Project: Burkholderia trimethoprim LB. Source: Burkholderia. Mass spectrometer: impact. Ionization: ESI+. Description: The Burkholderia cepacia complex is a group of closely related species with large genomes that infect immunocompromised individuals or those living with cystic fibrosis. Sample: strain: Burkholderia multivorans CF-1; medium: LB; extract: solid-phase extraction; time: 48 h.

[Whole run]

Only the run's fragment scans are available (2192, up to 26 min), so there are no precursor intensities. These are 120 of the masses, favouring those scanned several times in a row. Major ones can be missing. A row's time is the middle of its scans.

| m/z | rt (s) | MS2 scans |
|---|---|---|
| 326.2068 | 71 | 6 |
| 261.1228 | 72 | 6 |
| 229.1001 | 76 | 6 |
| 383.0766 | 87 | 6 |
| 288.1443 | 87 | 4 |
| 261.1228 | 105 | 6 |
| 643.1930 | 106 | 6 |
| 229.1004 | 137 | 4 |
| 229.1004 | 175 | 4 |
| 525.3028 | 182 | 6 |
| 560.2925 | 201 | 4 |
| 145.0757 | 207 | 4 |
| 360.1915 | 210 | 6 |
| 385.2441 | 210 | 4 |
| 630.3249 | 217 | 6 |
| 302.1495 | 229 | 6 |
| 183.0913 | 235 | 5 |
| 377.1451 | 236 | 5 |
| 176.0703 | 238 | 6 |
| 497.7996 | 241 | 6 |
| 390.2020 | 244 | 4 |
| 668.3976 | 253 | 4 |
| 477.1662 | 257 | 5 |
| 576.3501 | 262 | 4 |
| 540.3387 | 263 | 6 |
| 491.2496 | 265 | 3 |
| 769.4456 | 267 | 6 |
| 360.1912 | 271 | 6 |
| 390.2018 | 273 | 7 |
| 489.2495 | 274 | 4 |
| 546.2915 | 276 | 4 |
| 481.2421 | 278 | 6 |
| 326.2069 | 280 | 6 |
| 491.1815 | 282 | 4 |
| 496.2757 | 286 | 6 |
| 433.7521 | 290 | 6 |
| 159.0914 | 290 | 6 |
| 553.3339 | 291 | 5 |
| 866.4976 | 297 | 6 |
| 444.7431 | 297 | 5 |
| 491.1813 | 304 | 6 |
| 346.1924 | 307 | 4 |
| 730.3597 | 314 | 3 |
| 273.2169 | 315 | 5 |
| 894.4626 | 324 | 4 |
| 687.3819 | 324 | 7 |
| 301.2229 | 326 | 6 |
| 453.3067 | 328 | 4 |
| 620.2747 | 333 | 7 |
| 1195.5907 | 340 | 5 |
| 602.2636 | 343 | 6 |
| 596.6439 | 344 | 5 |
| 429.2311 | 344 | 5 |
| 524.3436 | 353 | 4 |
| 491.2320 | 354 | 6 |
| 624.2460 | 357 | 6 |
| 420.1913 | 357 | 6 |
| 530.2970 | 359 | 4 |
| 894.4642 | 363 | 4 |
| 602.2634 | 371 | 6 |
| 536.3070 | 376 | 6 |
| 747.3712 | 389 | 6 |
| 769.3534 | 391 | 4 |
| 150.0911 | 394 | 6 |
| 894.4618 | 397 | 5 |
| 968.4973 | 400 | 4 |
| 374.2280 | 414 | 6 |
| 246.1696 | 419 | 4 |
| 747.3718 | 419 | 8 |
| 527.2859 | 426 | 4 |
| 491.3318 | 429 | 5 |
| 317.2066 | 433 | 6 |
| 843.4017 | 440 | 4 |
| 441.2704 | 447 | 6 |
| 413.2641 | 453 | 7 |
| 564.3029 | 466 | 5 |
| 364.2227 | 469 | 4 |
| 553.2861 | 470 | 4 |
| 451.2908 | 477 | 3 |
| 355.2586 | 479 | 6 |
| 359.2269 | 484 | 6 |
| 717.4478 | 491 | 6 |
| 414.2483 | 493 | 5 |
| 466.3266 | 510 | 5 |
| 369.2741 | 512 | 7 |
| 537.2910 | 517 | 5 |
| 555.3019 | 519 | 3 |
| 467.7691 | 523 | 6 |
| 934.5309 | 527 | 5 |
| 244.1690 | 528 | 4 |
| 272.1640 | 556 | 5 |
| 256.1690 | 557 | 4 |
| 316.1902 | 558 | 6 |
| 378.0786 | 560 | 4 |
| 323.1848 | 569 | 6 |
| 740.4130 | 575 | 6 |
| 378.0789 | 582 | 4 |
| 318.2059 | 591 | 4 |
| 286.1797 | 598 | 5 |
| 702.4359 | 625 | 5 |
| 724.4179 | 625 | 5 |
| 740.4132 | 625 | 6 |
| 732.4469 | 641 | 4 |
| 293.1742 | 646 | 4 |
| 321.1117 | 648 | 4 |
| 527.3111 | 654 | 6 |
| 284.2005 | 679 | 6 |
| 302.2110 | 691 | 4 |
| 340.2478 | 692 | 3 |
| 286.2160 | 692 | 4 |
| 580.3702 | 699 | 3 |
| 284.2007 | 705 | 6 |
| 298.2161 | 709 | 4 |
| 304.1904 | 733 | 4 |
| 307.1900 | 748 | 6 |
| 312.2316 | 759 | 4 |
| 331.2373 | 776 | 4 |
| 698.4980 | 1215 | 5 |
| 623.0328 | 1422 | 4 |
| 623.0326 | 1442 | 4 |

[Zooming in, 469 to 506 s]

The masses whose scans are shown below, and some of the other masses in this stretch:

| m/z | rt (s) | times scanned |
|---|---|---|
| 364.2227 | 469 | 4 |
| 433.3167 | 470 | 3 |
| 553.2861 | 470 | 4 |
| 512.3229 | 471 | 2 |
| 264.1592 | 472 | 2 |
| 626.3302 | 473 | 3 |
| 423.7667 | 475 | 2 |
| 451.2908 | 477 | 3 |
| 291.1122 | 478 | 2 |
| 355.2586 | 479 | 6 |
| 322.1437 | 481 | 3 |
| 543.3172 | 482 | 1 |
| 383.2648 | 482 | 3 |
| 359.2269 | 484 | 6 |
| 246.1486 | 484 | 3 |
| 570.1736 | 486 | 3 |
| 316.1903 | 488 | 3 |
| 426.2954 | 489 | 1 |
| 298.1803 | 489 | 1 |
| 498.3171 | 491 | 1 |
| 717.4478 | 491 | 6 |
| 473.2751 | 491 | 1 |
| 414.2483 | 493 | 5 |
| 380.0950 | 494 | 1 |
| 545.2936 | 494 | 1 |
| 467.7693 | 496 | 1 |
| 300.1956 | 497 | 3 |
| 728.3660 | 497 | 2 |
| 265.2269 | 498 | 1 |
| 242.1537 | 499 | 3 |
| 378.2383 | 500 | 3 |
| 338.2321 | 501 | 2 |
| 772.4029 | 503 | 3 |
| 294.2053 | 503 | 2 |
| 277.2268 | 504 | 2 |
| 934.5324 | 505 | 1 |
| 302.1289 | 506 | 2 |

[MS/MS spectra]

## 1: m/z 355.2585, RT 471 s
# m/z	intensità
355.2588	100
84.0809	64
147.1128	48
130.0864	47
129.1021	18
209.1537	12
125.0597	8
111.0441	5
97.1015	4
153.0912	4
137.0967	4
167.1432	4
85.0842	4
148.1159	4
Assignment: Level 3: related to FA 13:1 amide of lysine, with +O -H2 (+13.9793 Da). Ion C19H35N2O4+, neutral C19H34N2O4. Probably CH2 oxidized to a carbonyl; the site is not known. Treat the relationship as a lead only.
Peaks: m/z 84.0809 C5H10N+ | m/z 97.1015 C7H13+ | m/z 111.0441 C6H7O2+ | m/z 125.0597 C7H9O2+ | m/z 129.1021 C6H13N2O+ | m/z 130.0864 C6H12NO2+ | m/z 147.1128 C6H15N2O2+ | m/z 209.1537 C13H21O2+ loss of C6H14N2O2 | m/z 355.2588 C19H35N2O4+ precursor

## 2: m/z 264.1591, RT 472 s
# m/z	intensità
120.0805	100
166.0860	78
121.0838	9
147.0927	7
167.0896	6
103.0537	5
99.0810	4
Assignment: Level 2: Phe-C6:0 | C15H21NO3 | [M+H]+ | C(CCCC)C(=O)NC(Cc1ccccc1)C(=O)O.
Peaks: m/z 99.0810 C6H11O+ (piece *C(=O)CCCCC) | m/z 103.0537 C8H7+ loss of C7H15NO3 | m/z 120.0805 C8H10N+ phenylalanine immonium | m/z 166.0860 C9H12NO2+ (piece *NC(Cc1ccccc1)C(=O)O)

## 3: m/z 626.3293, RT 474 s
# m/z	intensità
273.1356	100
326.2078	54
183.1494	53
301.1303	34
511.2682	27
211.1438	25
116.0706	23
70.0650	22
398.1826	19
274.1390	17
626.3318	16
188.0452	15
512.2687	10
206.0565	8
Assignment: Likely formula C31H43N7O7 ([M+H]+, ion C31H44N7O7+).
Peaks: m/z 70.0650 C4H8N+ | m/z 116.0706 C5H10NO2+ | m/z 183.1494 C10H19N2O+ | m/z 188.0452 C9H6N3O2+ | m/z 206.0565 C9H8N3O3+ | m/z 211.1438 C11H19N2O2+ | m/z 273.1356 C16H19NO3+• | m/z 301.1303 C17H19NO4+• | m/z 398.1826 C20H24N5O4+ | m/z 626.3318 C31H44N7O7+ precursor

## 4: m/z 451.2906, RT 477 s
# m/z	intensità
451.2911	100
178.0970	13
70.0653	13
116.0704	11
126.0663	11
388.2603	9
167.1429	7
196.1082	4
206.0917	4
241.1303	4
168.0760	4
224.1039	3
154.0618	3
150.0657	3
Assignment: Best ion formula, uncertain: C23H39N4O5+.
Peaks: m/z 70.0653 C4H8N+ | m/z 116.0704 C5H10NO2+ | m/z 126.0663 C5H8N3O+ | m/z 150.0657 C7H8N3O+ | m/z 154.0618 C6H8N3O2+ | m/z 167.1429 C11H19O+ | m/z 168.0760 C7H10N3O2+ | m/z 178.0970 C9H12N3O+ | m/z 196.1082 C9H14N3O2+ | m/z 206.0917 C10H12N3O2+ | m/z 224.1039 C12H16O4+• | m/z 388.2603 C22H34N3O3+ loss of CH5NO2 | m/z 451.2911 C23H39N4O5+ precursor

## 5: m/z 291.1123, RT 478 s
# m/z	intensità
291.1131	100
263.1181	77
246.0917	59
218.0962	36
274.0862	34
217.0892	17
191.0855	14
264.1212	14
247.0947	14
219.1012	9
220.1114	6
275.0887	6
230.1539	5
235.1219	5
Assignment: Likely formula C18H14N2O2 ([M+H]+, ion C18H15N2O2+).
Peaks: m/z 191.0855 C15H11+ loss of C3H4N2O2 | m/z 217.0892 C16H11N+• | m/z 218.0962 C16H12N+ loss of C2H3NO2 | m/z 220.1114 C16H14N+ loss of C2HNO2 | m/z 235.1219 C16H15N2+ loss of C2O2 | m/z 246.0917 C17H12NO+ loss of CH3NO | m/z 263.1181 C17H15N2O+ loss of CO | m/z 274.0862 C18H12NO2+ loss of NH3 | m/z 291.1131 C18H15N2O2+ precursor

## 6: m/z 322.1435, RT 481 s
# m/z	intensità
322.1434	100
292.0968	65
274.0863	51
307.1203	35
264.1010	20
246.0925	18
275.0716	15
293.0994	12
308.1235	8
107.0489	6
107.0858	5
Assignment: The ion is C20H20NO3+.
Peaks: m/z 107.0489 C7H7O+ | m/z 107.0858 C8H11+ | m/z 264.1010 C17H14NO2+ loss of C3H6O | m/z 274.0863 C18H12NO2+ | m/z 292.0968 C18H14NO3+ loss of C2H6 | m/z 307.1203 C19H17NO3+• | m/z 322.1434 C20H20NO3+ precursor

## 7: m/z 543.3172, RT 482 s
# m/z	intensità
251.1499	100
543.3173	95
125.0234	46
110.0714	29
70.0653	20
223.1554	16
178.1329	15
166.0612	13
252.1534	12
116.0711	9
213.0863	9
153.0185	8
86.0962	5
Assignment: Low-mass fragments fit 125.0234 C6H5O3+, 110.0714 C5H8N3+, 86.0962 C5H12N+, 70.0653 C4H8N+. Possible markers: 110.0714 (histidine immonium), 70.0653 (proline immonium). Candidate ion formulas, none certain: C29H43N4O6+, score 0.10.

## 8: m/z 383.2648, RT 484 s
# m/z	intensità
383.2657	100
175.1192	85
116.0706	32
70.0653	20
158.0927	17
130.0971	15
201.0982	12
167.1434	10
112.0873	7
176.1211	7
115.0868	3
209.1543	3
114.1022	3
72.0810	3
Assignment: Likely formula C19H34N4O4 ([M+H]+, ion C19H35N4O4+). Class: Carboxylic acids and derivatives.
Peaks: m/z 70.0653 C4H8N+ | m/z 112.0873 C5H10N3+ | m/z 116.0706 C5H10NO2+ | m/z 130.0971 C5H12N3O+ | m/z 158.0927 C6H12N3O2+ | m/z 167.1434 C11H19O+ | m/z 175.1192 C6H15N4O2+ | m/z 201.0982 C7H13N4O3+ loss of C12H22O | m/z 383.2657 C19H35N4O4+ precursor

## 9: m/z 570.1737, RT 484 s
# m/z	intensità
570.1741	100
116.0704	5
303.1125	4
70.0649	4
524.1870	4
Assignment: [M+Na]+ of C23H37N3O6S3; probably Burkholdac B, CCC(C)C1NC(=O)C2CSSCCC=CC(CC(=O)NC(CCSC)C(=O)N2)OC(=O)CC1O or a near isomer. A better scan would help confirm this.
Candidates for C23H37N3O6S3 [M+Na]+, with the chance of each: Burkholdac B, CCC(C)C1NC(=O)C2CSSCCC=CC(CC(=O)NC(CCSC)C(=O)N2)OC(=O)CC1O (21%) | CSCCC1NC(=O)CC2C=CCCSSCC(NC1=O)C(=O)NC(CC(C)C)C(O)CC(=O)O2 (8%) | something else (71%)
Peaks: m/z 70.0649 C4H8N+ | m/z 116.0704 C5H10NO2+ | m/z 524.1870 C22H35N3NaO6S2+ loss of CH2S | m/z 570.1741 C23H37N3NaO6S3+ precursor

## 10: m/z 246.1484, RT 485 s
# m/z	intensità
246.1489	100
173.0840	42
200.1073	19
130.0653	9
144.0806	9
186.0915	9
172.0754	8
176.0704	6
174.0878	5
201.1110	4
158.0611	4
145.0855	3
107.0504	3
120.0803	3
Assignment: Likely formula C15H19NO2 ([M+H]+, ion C15H20NO2+).
Peaks: m/z 120.0803 C8H10N+ loss of C7H10O2 | m/z 130.0653 C9H8N+ loss of C6H12O2 | m/z 144.0806 C10H10N+ loss of C5H10O2 | m/z 172.0754 C11H10NO+ loss of C4H10O | m/z 173.0840 C11H11NO+• | m/z 176.0704 C10H10NO2+ loss of C5H10 | m/z 186.0915 C12H12NO+ loss of C3H8O | m/z 200.1073 C13H14NO+ loss of C2H6O | m/z 246.1489 C15H20NO2+ precursor

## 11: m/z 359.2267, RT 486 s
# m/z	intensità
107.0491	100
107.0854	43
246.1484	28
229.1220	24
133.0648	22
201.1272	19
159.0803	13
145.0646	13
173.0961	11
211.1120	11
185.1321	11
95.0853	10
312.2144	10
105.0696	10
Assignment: Low-mass fragments fit 107.0854 C8H11+, 107.0491 C7H7O+, 105.0696 C8H9+, 95.0853 C7H11+.

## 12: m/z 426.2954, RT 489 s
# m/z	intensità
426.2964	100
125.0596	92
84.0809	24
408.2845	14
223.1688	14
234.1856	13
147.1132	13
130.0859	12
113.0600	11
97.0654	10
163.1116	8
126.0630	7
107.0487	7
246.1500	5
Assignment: Best ion formula, uncertain: C22H40N3O5+.
Peaks: m/z 84.0809 C5H10N+ | m/z 97.0654 C6H9O+ | m/z 107.0487 C7H7O+ | m/z 113.0600 C6H9O2+ | m/z 125.0596 C7H9O2+ | m/z 130.0859 C6H12NO2+ | m/z 147.1132 C6H15N2O2+ | m/z 163.1116 C11H15O+ | m/z 223.1688 C14H23O2+ | m/z 234.1856 C15H24NO+ loss of C7H16N2O4 | m/z 408.2845 C22H38N3O4+ loss of H2O | m/z 426.2964 C22H40N3O5+ precursor

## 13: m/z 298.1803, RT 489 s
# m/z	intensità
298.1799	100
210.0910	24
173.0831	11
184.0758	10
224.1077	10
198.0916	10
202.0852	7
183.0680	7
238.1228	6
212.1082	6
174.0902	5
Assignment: Precursor ion composition C19H24NO2+; no structure assigned.
Peaks: m/z 173.0831 C11H11NO+• | m/z 174.0902 C11H12NO+ loss of C8H12O | m/z 183.0680 C12H9NO+• | m/z 184.0758 C12H10NO+ loss of C7H14O | m/z 198.0916 C13H12NO+ loss of C6H12O | m/z 202.0852 C12H12NO2+ loss of C7H12 | m/z 210.0910 C14H12NO+ loss of C5H12O | m/z 224.1077 C15H14NO+ loss of C4H10O | m/z 238.1228 C16H16NO+ loss of C3H8O | m/z 298.1799 C19H24NO2+ precursor

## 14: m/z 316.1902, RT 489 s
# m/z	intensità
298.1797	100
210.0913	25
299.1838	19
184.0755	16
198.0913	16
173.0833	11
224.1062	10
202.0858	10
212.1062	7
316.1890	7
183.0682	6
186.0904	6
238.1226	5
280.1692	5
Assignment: Likely formula C19H25NO3 ([M+H]+, ion C19H26NO3+).
Peaks: m/z 173.0833 C11H11NO+• | m/z 184.0755 C12H10NO+ loss of C7H16O2 | m/z 186.0904 C12H12NO+ loss of C7H14O2 | m/z 198.0913 C13H12NO+ loss of C6H14O2 | m/z 202.0858 C12H12NO2+ loss of C7H14O | m/z 212.1062 C14H14NO+ loss of C5H12O2 | m/z 238.1226 C16H16NO+ | m/z 280.1692 C19H22NO+ loss of 2 H2O | m/z 298.1797 C19H24NO2+ loss of H2O | m/z 316.1890 C19H26NO3+ precursor

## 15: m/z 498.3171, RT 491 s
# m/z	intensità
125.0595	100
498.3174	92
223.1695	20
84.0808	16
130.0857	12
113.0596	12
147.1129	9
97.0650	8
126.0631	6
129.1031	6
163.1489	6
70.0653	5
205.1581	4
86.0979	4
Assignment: Low-mass fragments fit 147.1129 C6H15N2O2+, 130.0857 C6H12NO2+, 125.0595 C7H9O2+, 113.0596 C6H9O2+, 97.0650 C6H9O+, 84.0808 C5H10N+. Possible markers: 84.0808 (lysine or pipecolate immonium). Candidate ion formulas, none certain: C25H44N3O7+, score 0.14.

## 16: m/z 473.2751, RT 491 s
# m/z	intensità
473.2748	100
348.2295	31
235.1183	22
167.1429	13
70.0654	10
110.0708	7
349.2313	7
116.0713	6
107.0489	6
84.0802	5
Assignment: Low-mass fragments fit 167.1429 C11H19O+, 110.0708 C5H8N3+, 107.0489 C7H7O+, 84.0802 C5H10N+, 70.0654 C4H8N+. Possible markers: 110.0708 (histidine immonium), 84.0802 (lysine or pipecolate immonium), 70.0654 (proline immonium). Candidate ion formulas, none certain: C25H37N4O5+, score 0.30.

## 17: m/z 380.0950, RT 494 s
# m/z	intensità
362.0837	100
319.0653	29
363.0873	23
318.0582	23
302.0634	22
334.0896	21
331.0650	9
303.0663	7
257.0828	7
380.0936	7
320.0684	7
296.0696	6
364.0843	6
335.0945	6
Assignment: Likely formula C21H17NO4S ([M+H]+, ion C21H18NO4S+).
Peaks: m/z 302.0634 C19H12NOS+ loss of C2H6O3 | m/z 318.0582 C19H12NO2S+ loss of C2H6O2 | m/z 319.0653 C19H13NO2S+• | m/z 334.0896 C20H16NO2S+ loss of CH2O2 | m/z 362.0837 C21H16NO3S+ loss of H2O | m/z 380.0936 C21H18NO4S+ precursor

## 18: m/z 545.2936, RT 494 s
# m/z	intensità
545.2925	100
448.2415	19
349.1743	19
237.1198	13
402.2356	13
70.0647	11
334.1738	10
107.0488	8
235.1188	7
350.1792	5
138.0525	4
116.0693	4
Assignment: Likely formula C26H42N4O7 ([M+Na]+, ion C26H42N4NaO7+).
Peaks: m/z 70.0647 C4H8N+ | m/z 107.0488 C7H7O+ | m/z 138.0525 C5H9NNaO2+ | m/z 235.1188 C11H15N4O2+ | m/z 334.1738 C15H25N3NaO4+ | m/z 349.1743 C18H25N2O5+ loss of C8H17N2NaO2 | m/z 402.2356 C20H33N3NaO4+ loss of C6H9NO3 | m/z 448.2415 C21H35N3NaO6+ loss of C5H7NO | m/z 545.2925 C26H42N4NaO7+ precursor

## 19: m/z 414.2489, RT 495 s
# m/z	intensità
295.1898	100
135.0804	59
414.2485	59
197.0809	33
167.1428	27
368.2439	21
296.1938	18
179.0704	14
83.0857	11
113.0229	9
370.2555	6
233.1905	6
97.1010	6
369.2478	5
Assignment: Likely formula C21H35NO7 ([M+H]+, ion C21H36NO7+).
Peaks: m/z 83.0857 C6H11+ | m/z 97.1010 C7H13+ | m/z 113.0229 C5H5O3+ | m/z 135.0804 C9H11O+ | m/z 167.1428 C11H19O+ | m/z 179.0704 C10H11O3+ | m/z 197.0809 C10H13O4+ | m/z 233.1905 C16H25O+ loss of C5H11NO6 | m/z 295.1898 C17H27O4+ loss of C4H9NO3 | m/z 368.2439 C20H34NO5+ loss of CH2O2 | m/z 414.2485 C21H36NO7+ precursor

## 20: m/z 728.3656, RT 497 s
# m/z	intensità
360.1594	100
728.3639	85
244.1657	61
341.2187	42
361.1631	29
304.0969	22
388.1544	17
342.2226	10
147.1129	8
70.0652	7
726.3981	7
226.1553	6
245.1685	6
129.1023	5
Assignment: Low-mass fragments fit 147.1129 C6H15N2O2+, 70.0652 C4H8N+.

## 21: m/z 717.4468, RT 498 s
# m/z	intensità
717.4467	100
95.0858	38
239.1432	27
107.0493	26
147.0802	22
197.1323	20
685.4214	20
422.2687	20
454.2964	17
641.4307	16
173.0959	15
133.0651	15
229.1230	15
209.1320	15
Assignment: Neutral losses: CH4O to 685.4214. Low-mass fragments fit 107.0493 C7H7O+, 95.0858 C7H11+. Candidate ion formulas, none certain: C43H61N2O7+, score 0.11.

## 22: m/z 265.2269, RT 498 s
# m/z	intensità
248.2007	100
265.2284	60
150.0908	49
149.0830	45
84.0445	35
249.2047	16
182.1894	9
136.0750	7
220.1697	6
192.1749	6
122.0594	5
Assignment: Level 4: C16H28N2O | [M+H]+.
Peaks: m/z 84.0445 C4H6NO+ loss of C12H23N | m/z 122.0594 C7H8NO+ loss of C9H21N | m/z 136.0750 C8H10NO+ loss of C8H19N | m/z 149.0830 C9H11NO+• | m/z 150.0908 C9H12NO+ loss of C7H17N | m/z 182.1894 C12H24N+ loss of C4H5NO | m/z 192.1749 C13H22N+ loss of C3H7NO | m/z 220.1697 C14H22NO+ loss of C2H7N | m/z 248.2007 C16H26NO+ loss of NH3 | m/z 265.2284 C16H29N2O+ precursor

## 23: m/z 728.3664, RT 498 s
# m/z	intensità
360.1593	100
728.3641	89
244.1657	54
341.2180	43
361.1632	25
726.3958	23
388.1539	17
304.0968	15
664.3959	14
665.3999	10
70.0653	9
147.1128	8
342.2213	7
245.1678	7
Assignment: Low-mass fragments fit 147.1128 C6H15N2O2+, 70.0653 C4H8N+.

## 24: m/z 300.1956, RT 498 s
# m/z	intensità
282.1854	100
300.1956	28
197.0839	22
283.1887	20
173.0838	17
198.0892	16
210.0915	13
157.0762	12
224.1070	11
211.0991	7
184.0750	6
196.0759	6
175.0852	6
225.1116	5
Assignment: Likely formula C19H25NO2 ([M+H]+, ion C19H26NO2+). Class: Quinolines and derivatives. A better scan would help confirm this.
Candidates for C19H25NO2 [M+H]+, with the chance of each: 2-[(E)-1-hydroxynon-2-enyl]-3-methyl-1H-quinolin-4-one, CCCCCCC=CC(O)c1[nH]c2ccccc2c(=O)c1C (5%) | CCCCCC(O)C=CCc1[nH]c2ccccc2c(=O)c1C (in silico) (5%) | something else (90%)
Peaks: m/z 173.0838 C11H11NO+• | m/z 184.0750 C12H10NO+ loss of C7H16O | m/z 197.0839 C13H11NO+• | m/z 282.1854 C19H24NO+ loss of H2O | m/z 300.1956 C19H26NO2+ precursor

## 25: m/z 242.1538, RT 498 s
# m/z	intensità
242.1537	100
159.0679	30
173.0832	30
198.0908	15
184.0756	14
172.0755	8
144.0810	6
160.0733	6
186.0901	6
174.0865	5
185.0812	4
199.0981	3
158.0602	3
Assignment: Candidate ion formulas, none certain: C16H20NO+, score 0.94. If right, neutral C16H19NO, [M+H]+. If C16H20NO+: peaks explained: 198.0908 C13H12NO+, 184.0756 C12H10NO+, 172.0755 C11H10NO+, 158.0602 C10H8NO+, 144.0810 C10H10N+.

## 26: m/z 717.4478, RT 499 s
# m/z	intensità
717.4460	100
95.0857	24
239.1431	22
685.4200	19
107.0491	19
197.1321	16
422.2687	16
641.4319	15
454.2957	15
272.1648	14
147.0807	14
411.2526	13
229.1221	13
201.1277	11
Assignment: Low-mass fragments fit 107.0491 C7H7O+, 95.0857 C7H11+.

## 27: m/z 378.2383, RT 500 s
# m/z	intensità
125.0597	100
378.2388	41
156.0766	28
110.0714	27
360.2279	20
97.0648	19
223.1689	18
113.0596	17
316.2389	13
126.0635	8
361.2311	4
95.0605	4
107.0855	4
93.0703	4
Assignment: Likely formula C20H31N3O4 ([M+H]+, ion C20H32N3O4+). Class: Carboxylic acids and derivatives.
Peaks: m/z 95.0605 C5H7N2+ | m/z 97.0648 C6H9O+ | m/z 110.0714 C5H8N3+ | m/z 113.0596 C6H9O2+ | m/z 125.0597 C7H9O2+ | m/z 156.0766 C6H10N3O2+ | m/z 223.1689 C14H23O2+ loss of C6H9N3O2 | m/z 316.2389 C19H30N3O+ loss of CH2O3 | m/z 360.2279 C20H30N3O3+ loss of H2O | m/z 378.2388 C20H32N3O4+ precursor

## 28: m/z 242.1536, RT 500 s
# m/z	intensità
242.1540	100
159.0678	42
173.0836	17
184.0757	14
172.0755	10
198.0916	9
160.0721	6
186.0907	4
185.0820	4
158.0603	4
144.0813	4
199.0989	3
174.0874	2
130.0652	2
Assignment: Neutral losses: C4H8 to 186.0907. Candidate ion formulas, none certain: C16H20NO+, score 0.96. If right, neutral C16H19NO, [M+H]+. If C16H20NO+: assigned product ions: 198.0916 C13H12NO+, 186.0907 C12H12NO+, 184.0757 C12H10NO+, 172.0755 C11H10NO+, 158.0603 C10H8NO+, 144.0813 C10H10N+, 130.0652 C9H8N+.

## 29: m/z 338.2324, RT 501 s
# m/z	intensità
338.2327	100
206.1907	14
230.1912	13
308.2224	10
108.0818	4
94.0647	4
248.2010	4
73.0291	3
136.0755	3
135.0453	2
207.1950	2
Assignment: Best ion formula, uncertain: C19H32NO4+.
Peaks: m/z 73.0291 C3H5O2+ | m/z 94.0647 C6H8N+ | m/z 136.0755 C8H10NO+ | m/z 206.1907 C14H24N+ loss of C5H8O4 | m/z 248.2010 C16H26NO+ loss of C3H6O3 | m/z 308.2224 C18H30NO3+ loss of CH2O | m/z 338.2327 C19H32NO4+ precursor

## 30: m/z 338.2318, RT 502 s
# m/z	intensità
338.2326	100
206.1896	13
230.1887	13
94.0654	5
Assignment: Best ion formula, uncertain: C19H32NO4+.
Candidates for C19H31NO4 [M+H]+, with the chance of each: CCCCCC(O)C=CC1CCC2CC(NOCCC(=O)O)=CC12 (24%) | something else (76%)
Peaks: m/z 94.0654 C6H8N+ | m/z 206.1896 C14H24N+ loss of C5H8O4 | m/z 338.2326 C19H32NO4+ precursor

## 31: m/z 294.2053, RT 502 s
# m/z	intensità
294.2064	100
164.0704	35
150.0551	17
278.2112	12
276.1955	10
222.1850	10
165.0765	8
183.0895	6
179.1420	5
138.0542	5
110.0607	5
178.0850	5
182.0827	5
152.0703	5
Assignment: Likely formula C17H27NO3 ([M+H]+, ion C17H28NO3+).
Peaks: m/z 110.0607 C6H8NO+ loss of C11H20O2 | m/z 138.0542 C7H8NO2+ loss of C10H20O | m/z 150.0551 C8H8NO2+ loss of C9H20O | m/z 152.0703 C8H10NO2+ loss of C9H18O | m/z 164.0704 C9H10NO2+ loss of C8H18O | m/z 179.1420 C12H19O+ loss of C5H9NO2 | m/z 183.0895 C9H13NO3+• | m/z 222.1850 C14H24NO+ loss of C3H4O2 | m/z 276.1955 C17H26NO2+ loss of H2O | m/z 294.2064 C17H28NO3+ precursor

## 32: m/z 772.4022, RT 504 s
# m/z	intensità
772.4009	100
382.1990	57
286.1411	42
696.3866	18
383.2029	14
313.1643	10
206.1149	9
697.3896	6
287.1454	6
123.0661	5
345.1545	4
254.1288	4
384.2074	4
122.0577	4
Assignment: Low-mass fragments fit 123.0661 C5H7N4+.

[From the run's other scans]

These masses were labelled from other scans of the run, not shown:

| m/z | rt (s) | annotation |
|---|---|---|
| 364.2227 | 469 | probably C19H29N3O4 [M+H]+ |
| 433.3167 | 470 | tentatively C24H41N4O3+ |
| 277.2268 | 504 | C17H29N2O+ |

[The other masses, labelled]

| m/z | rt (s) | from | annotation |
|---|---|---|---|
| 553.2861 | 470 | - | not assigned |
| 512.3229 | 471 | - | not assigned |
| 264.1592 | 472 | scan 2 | putatively Phe-C6:0, C15H21NO3 [M+H]+ |
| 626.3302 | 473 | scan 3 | probably C31H43N7O7 [M+H]+ |
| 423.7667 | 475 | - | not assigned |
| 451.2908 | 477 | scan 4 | tentatively C23H39N4O5+ |
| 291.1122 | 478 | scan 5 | probably C18H14N2O2 [M+H]+ |
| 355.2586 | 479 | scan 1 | C19H35N2O4+ |
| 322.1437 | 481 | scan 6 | C20H20NO3+ |
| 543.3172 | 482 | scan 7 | not assigned |
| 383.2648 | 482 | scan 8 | probably C19H34N4O4 [M+H]+ |
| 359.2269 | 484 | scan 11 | not assigned |
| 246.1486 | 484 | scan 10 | probably C15H19NO2 [M+H]+ |
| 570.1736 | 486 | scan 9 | likely Burkholdac B or an isomer, C23H37N3O6S3 [M+Na]+ |
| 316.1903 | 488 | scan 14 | probably C19H25NO3 [M+H]+ |
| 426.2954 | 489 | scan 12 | tentatively C22H40N3O5+ |
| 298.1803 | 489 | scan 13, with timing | probably [M+H-H2O]+ of the molecule that gives 316.1903 (C19H25NO3) |
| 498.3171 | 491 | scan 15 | not assigned |
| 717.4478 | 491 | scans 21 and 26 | not assigned |
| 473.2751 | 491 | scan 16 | not assigned |
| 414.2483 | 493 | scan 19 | probably C21H35NO7 [M+H]+ |
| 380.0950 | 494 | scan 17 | probably C21H17NO4S [M+H]+ |
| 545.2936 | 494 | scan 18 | probably C26H42N4O7 [M+Na]+ |
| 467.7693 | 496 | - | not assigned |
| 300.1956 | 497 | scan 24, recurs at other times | probably C19H25NO2 [M+H]+ (perhaps background, or a peak's tail) |
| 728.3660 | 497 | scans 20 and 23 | not assigned |
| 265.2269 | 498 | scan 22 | probably C16H28N2O [M+H]+ |
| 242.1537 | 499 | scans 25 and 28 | not assigned |
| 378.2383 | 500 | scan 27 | probably C20H31N3O4 [M+H]+ |
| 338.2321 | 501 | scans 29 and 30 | tentatively C19H32NO4+ |
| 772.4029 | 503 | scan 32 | not assigned |
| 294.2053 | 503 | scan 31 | probably C17H27NO3 [M+H]+ |
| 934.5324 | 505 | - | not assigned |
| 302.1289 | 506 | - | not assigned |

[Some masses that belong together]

- At 488 s, 2 masses probably come from one molecule, C19H25NO3: 316.1903 [M+H]+ and 298.1803 [M+H-H2O]+.